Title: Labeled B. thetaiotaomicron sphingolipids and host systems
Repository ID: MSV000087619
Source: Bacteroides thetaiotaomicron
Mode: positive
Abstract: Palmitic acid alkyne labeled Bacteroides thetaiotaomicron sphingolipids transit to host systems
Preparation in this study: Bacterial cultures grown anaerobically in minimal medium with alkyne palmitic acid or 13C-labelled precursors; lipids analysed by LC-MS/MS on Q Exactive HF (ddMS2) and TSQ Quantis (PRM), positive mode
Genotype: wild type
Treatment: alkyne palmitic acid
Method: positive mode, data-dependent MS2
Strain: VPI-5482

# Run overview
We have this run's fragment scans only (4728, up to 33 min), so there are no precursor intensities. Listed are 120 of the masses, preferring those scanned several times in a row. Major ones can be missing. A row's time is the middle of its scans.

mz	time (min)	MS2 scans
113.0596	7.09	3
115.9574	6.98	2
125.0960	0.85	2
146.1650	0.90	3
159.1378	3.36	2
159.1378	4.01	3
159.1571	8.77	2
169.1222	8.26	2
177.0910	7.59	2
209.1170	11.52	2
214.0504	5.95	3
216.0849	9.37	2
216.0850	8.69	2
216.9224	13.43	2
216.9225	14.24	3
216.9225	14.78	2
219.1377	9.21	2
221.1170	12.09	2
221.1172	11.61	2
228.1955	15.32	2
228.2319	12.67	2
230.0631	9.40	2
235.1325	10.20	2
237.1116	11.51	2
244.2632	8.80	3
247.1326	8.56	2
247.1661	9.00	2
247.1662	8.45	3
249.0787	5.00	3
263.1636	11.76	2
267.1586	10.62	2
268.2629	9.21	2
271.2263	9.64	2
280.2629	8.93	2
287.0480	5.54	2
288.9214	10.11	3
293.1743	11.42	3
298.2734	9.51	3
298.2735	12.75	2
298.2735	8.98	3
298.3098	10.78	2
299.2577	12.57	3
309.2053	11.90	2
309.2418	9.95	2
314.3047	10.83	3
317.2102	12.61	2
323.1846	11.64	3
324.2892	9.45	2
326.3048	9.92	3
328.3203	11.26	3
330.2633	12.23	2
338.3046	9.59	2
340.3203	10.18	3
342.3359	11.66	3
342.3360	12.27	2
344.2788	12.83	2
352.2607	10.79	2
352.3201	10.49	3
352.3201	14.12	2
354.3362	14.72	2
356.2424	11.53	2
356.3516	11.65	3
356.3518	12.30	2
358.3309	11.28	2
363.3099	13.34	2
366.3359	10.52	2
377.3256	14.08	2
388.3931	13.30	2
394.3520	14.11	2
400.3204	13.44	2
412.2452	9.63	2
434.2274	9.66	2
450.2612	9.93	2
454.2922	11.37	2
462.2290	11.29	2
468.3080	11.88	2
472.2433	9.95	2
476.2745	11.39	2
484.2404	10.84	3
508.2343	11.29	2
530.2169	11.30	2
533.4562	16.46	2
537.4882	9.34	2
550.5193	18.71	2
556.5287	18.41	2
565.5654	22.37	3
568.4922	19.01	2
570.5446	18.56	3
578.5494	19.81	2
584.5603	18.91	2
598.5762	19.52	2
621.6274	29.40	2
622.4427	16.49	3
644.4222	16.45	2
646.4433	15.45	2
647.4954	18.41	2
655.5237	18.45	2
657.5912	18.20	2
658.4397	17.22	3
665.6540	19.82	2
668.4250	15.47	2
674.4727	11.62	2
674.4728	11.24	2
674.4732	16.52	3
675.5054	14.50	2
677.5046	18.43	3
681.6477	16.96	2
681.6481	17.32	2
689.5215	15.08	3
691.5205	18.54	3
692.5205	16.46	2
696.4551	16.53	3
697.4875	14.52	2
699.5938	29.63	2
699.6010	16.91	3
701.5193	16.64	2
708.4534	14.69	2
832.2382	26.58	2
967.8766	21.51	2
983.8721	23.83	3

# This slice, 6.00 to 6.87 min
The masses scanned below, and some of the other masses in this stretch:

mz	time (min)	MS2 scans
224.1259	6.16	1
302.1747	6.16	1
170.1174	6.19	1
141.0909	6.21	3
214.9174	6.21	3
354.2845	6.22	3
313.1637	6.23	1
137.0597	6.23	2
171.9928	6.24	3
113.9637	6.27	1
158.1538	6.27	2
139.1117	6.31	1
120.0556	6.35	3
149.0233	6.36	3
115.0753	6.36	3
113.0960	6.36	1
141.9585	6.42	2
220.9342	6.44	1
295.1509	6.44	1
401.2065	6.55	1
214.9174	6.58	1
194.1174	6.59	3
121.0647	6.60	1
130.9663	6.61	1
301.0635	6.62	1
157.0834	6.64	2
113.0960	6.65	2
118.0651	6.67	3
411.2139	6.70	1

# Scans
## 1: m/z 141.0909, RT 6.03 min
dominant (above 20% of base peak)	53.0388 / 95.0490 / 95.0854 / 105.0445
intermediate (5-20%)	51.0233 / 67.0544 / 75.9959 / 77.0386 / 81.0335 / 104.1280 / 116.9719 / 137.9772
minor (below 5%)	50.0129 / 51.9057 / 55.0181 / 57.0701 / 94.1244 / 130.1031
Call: Ion formula C8H13O2+; adduct and structure open. Estimated probability 1.00.
Assigned peaks:
- m/z 51.0233 C4H3+ loss of C4H10O2
- m/z 53.0388 C4H5+ loss of C4H8O2
- m/z 55.0181 C3H3O+ loss of C5H10O
- m/z 57.0701 C4H9+ loss of C4H4O2
- m/z 67.0544 C5H7+ loss of C3H6O2
- m/z 77.0386 C6H5+
- m/z 81.0335 C5H5O+ loss of C3H8O
- m/z 95.0490 C6H7O+ loss of C2H6O
- m/z 95.0854 C7H11+ loss of CH2O2

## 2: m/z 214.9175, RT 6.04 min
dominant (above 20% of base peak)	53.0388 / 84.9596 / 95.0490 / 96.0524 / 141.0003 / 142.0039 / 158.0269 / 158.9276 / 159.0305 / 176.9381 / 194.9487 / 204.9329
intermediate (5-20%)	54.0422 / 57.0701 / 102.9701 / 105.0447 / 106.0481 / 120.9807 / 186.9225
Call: Neutral losses: CO to 186.9225.

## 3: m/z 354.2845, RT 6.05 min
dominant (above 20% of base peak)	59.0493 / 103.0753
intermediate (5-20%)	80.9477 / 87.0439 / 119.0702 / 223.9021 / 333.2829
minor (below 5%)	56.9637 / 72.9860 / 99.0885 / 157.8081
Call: Ion C17H40NO6+, likely [M+NH4]+ of C17H36O6; structure open. Estimated probability 0.91. Likely class: Organooxygen compounds.
Structure candidates for C17H36O6 [M+NH4]+, most likely first:
- 0.37 CCCCOCCOCCOCOCCOCCOCCCC
- 0.63 not listed
Assigned peaks:
- m/z 59.0493 C3H7O+
- m/z 87.0439 C4H7O2+
- m/z 103.0753 C5H11O2+
- m/z 119.0702 C5H11O3+

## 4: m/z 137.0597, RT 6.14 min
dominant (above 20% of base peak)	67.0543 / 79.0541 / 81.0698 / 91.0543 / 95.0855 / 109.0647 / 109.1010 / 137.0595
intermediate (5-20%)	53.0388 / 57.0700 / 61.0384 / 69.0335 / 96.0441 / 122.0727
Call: Ion formula C8H9O2+; adduct and structure open. Estimated probability 1.00.
Assigned peaks:
- m/z 53.0388 C4H5+ loss of C4H4O2
- m/z 67.0543 C5H7+ loss of C3H2O2
- m/z 69.0335 C4H5O+ loss of C4H4O
- m/z 79.0541 C6H7+ loss of C2H2O2
- m/z 81.0698 C6H9+ loss of C2O2
- m/z 91.0543 C7H7+ loss of CH2O2
- m/z 109.0647 C7H9O+ loss of CO
- m/z 137.0595 precursor

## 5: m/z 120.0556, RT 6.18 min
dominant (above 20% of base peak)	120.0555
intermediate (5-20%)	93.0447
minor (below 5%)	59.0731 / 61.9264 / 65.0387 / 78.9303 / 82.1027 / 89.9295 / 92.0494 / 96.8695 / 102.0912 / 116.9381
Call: Ion C6H6N3+, likely [M+H]+ of C6H5N3; structure open.

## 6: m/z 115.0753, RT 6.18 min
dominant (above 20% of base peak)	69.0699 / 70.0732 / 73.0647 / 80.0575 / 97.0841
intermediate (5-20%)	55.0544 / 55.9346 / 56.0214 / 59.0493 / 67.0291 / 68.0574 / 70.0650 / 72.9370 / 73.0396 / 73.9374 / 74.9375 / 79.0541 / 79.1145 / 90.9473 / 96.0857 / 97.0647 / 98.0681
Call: Ion C6H11O2+, likely [M+H]+ of C6H10O2; structure open.

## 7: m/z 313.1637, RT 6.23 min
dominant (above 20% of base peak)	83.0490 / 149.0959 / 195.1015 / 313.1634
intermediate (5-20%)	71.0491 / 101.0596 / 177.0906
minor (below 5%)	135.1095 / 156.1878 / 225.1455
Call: Small ions: 149.0959 C10H13O+, 101.0596 C5H9O2+, 83.0490 C5H7O+, 71.0491 C4H7O+. Ranked ion formulas (unconfirmed): C16H25O6+ 0.26.

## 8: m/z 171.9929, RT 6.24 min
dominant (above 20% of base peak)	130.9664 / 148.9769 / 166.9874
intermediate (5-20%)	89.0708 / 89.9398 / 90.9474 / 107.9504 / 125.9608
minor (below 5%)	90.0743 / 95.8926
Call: Reads as inorganic or metal-containing ion. Estimated probability 0.80.

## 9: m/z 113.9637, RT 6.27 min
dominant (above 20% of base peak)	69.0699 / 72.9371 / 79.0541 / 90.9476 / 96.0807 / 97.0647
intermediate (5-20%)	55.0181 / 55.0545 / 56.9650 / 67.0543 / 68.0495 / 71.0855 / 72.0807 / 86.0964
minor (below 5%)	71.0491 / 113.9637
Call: Reads as iron adduct ion (FeC2H4NO+). Estimated probability 0.97.

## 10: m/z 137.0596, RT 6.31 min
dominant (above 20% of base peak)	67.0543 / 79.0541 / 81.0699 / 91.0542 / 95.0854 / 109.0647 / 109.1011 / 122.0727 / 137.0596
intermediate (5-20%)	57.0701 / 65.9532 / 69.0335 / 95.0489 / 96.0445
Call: Ion formula C8H9O2+; adduct and structure open. Estimated probability 1.00.
Assigned peaks:
- m/z 67.0543 C5H7+ loss of C3H2O2
- m/z 69.0335 C4H5O+ loss of C4H4O
- m/z 79.0541 C6H7+ loss of C2H2O2
- m/z 81.0699 C6H9+ loss of C2O2
- m/z 91.0542 C7H7+ loss of CH2O2
- m/z 95.0489 C6H7O+ loss of C2H2O
- m/z 109.0647 C7H9O+ loss of CO
- m/z 137.0596 precursor

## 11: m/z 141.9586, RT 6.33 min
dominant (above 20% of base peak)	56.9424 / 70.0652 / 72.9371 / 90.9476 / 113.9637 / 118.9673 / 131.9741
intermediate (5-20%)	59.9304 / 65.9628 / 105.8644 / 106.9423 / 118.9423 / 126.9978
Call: Reads as inorganic or metal-containing ion. Estimated probability 0.80.

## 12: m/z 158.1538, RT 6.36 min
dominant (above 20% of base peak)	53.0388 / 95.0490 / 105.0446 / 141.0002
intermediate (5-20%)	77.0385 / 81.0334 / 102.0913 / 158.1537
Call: Tentative composition C9H20NO+. Much of the strong signal is not assigned to this ion.

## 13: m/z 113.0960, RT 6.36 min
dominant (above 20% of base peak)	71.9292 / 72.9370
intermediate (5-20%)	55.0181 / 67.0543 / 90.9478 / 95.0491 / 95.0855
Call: Ion C7H13O+, likely [M+H]+ of C7H12O; structure open. Much of the strong signal is not assigned to this ion.

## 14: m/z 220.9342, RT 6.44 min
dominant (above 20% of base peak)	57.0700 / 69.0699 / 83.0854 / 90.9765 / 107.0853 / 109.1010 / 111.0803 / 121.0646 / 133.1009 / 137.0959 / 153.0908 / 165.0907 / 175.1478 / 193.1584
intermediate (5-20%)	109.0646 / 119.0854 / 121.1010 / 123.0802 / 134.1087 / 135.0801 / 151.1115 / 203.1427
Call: No confident match or formula.

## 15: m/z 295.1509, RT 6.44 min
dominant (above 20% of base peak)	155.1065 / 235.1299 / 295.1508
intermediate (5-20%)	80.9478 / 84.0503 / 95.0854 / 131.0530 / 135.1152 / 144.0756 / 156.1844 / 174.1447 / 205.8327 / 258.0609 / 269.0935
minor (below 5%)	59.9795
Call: Tentative composition C14H24NaO5+. This spectrum alone may not be enough to confirm it. Estimated probability 0.58.
Structure candidates for C14H24O5 [M+Na]+, most likely first:
- 0.17 CC(=O)OC1CC(C(C)(C)O)C(OC(C)=O)CC1C
- 0.03 CC(=O)OCC(C)C1OCC(OC(C)=O)C(C)C1C
- 0.03 CCC1(C(C)C)OC(OC(C)=O)C(OC(C)=O)C1C
- 0.77 not listed
Assigned peaks:
- m/z 95.0854 C7H11+
- m/z 155.1065 C9H15O2+
- m/z 235.1299 C12H20NaO3+ loss of C2H4O2
- m/z 295.1508 precursor

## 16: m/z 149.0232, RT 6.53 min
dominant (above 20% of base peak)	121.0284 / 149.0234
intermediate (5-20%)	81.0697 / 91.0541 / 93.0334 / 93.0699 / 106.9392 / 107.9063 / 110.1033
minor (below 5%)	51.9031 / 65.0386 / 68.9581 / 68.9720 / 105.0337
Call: Ion formula C8H5O3+; adduct and structure open. Estimated probability 1.00.
Assigned peaks:
- m/z 65.0386 C5H5+ loss of C3O3
- m/z 93.0334 C6H5O+ loss of C2O2
- m/z 105.0337 C7H5O+ loss of CO2
- m/z 121.0284 C7H5O2+ loss of CO
- m/z 149.0234 precursor

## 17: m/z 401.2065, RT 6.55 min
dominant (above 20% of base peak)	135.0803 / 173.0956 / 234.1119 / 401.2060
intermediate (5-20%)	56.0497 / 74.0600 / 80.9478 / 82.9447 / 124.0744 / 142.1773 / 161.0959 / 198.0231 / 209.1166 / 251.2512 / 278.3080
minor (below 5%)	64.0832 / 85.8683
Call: Ion C22H29N2O5+, likely [M+H]+ of C22H28N2O5; structure open. Estimated probability 0.84.
Structure candidates for C22H28N2O5 [M+H]+, most likely first:
- 0.20 CC(Cc1ccc(OCC2CNC(=O)O2)cc1)NCC(O)COc1ccccc1 (in silico)
- 0.80 not listed
Assigned peaks:
- m/z 56.0497 C3H6N+
- m/z 74.0600 C3H8NO+
- m/z 135.0803 C9H11O+
- m/z 161.0959 C11H13O+
- m/z 173.0956 C12H13O+
- m/z 209.1166 C12H17O3+
- m/z 234.1119 C13H16NO3+
- m/z 401.2060 precursor

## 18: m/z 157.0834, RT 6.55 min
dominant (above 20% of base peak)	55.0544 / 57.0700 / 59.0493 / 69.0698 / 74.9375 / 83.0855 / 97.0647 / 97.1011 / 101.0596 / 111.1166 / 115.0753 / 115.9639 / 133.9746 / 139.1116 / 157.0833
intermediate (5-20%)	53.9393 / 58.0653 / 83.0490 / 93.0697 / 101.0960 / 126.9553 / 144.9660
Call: Tentative composition C6H14NaO3+. This spectrum alone may not be enough to confirm it. Estimated probability 0.74.
Assigned peaks:
- m/z 55.0544 C4H7+
- m/z 57.0700 C4H9+
- m/z 59.0493 C3H7O+ loss of C3H7NaO2
- m/z 69.0698 C5H9+
- m/z 83.0490 C5H7O+
- m/z 83.0855 C6H11+
- m/z 97.0647 C6H9O+
- m/z 101.0596 C5H9O2+
- m/z 115.0753 C6H11O2+
- m/z 157.0833 precursor

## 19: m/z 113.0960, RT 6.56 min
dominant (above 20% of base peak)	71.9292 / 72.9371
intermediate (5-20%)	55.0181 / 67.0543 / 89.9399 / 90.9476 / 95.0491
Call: Ion C7H13O+, likely [M+H]+ of C7H12O; structure open. Much of the strong signal is not assigned to this ion.

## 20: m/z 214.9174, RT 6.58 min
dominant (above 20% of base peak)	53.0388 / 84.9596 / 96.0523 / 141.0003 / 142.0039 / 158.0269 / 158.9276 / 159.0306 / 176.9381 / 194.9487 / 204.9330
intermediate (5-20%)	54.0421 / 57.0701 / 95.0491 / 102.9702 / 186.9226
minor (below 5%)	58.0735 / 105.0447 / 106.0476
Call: Neutral losses: CO to 186.9226.

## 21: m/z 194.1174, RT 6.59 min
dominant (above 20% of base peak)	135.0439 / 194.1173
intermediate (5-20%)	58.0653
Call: [M]+ of C11H16NO2; a weak lead is (4-carboxyphenyl)methyl-trimethylazanium, C[N+](C)(C)Cc1ccc(C(=O)O)cc1 or something close to it. Estimated probability 0.52.
Structure candidates for C11H16NO2 [M]+, most likely first:
- 0.35 (4-carboxyphenyl)methyl-trimethylazanium, C[N+](C)(C)Cc1ccc(C(=O)O)cc1
- 0.06 (3-carboxyphenyl)methyl-trimethylazanium, C[N+](C)(C)Cc1cccc(C(=O)O)c1
- 0.59 not listed
Assigned peaks:
- m/z 58.0653 C3H8N+
- m/z 135.0439 C8H7O2+ loss of C3H9N
- m/z 194.1173 precursor

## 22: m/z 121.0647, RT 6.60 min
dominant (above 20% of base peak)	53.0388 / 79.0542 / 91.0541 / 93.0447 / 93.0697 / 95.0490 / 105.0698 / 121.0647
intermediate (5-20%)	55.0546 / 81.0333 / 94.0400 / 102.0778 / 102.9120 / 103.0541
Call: Ion formula C8H9O+; adduct and structure open. Estimated probability 1.00. Likely class: Benzene and substituted derivatives.
Assigned peaks:
- m/z 53.0388 C4H5+ loss of C4H4O
- m/z 55.0546 C4H7+ loss of C4H2O
- m/z 79.0542 C6H7+ loss of C2H2O
- m/z 81.0333 C5H5O+ loss of C3H4
- m/z 91.0541 C7H7+ loss of CH2O
- m/z 93.0697 C7H9+ loss of CO
- m/z 95.0490 C6H7O+ loss of C2H2
- m/z 103.0541 C8H7+ loss of H2O
- m/z 121.0647 precursor

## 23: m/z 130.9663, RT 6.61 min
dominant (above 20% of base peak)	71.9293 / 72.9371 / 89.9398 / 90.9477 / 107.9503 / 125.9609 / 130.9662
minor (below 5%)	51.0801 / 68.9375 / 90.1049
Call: Reads as inorganic or metal-containing ion. Estimated probability 0.80.

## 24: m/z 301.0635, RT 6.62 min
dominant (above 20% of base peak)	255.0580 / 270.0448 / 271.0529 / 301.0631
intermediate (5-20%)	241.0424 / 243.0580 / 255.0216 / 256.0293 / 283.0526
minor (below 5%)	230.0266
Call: Neutral losses: H2O to 283.0526, CH2O to 271.0529, CH2O2 to 255.0580, C2H4O2 to 241.0424. Ranked ion formulas (unconfirmed): C15H13N2O3S+ 0.84. If right, neutral C15H12N2O3S, [M+H]+. Under C15H13N2O3S+: peaks explained: 283.0526 C15H11N2O2S+, 271.0529 C14H11N2O2S+, 255.0580 C14H11N2OS+, 255.0216 C13H7N2O2S+, 243.0580 C13H11N2OS+, 241.0424 C13H9N2OS+, 230.0266 C12H8NO2S+.

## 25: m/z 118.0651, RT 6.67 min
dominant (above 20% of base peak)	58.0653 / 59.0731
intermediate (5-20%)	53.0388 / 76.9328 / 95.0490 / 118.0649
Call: Ion formula C8H8N+; adduct and structure open.

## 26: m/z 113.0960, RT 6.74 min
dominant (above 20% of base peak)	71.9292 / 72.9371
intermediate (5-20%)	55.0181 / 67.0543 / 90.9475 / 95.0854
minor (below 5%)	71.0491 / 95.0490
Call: Ion C7H13O+, likely [M+H]+ of C7H12O; structure open. Much of the strong signal is not assigned to this ion.

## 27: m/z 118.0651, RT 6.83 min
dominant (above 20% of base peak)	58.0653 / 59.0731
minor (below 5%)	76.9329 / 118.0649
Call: Ion formula C8H8N+; adduct and structure open.

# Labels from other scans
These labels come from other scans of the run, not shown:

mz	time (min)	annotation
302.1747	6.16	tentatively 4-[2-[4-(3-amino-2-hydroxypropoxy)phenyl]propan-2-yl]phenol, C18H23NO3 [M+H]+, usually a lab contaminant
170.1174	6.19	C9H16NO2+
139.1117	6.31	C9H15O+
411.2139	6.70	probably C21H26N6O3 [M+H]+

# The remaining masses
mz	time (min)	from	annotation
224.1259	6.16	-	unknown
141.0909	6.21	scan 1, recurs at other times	C8H13O2+ (perhaps background, or a peak's tail)
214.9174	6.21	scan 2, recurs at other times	unknown (perhaps background, or a peak's tail)
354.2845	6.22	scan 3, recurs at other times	probably C17H36O6 [M+NH4]+ (perhaps background, or a peak's tail)
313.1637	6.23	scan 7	unknown
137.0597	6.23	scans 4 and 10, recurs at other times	C8H9O2+ (perhaps background, or a peak's tail)
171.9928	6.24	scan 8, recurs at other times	probably an inorganic or metal-containing ion (perhaps background, or a peak's tail)
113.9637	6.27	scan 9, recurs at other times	probably an iron adduct ion (perhaps background, or a peak's tail)
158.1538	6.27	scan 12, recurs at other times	tentatively C9H20NO+ (the spectrum may be mixed) (perhaps background, or a peak's tail)
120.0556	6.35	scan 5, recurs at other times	probably C6H5N3 [M+H]+ (perhaps background, or a peak's tail)
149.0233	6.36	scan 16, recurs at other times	C8H5O3+ (perhaps background, or a peak's tail)
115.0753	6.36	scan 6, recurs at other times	probably C6H10O2 [M+H]+ (perhaps background, or a peak's tail)
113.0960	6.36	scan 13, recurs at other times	probably C7H12O [M+H]+ (the spectrum may be mixed) (perhaps background, or a peak's tail)
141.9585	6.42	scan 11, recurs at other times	probably an inorganic or metal-containing ion (perhaps background, or a peak's tail)
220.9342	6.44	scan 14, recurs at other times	unknown (perhaps background, or a peak's tail)
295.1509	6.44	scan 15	tentatively C14H24NaO5+
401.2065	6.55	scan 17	probably C22H28N2O5 [M+H]+
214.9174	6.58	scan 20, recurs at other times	unknown (perhaps background, or a peak's tail)
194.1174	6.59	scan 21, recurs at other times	tentatively (4-carboxyphenyl)methyl-trimethylazanium or an isomer, C11H16NO2 [M]+, usually a lab contaminant (perhaps background, or a peak's tail)
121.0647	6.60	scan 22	C8H9O+
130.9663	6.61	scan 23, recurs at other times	probably an inorganic or metal-containing ion (perhaps background, or a peak's tail)
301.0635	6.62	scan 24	unknown
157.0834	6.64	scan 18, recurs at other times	tentatively C6H14NaO3+ (perhaps background, or a peak's tail)
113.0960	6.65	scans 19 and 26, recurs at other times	probably C7H12O [M+H]+ (the spectrum may be mixed) (perhaps background, or a peak's tail)
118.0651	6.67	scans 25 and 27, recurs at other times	probably C8H8N+ (perhaps background, or a peak's tail)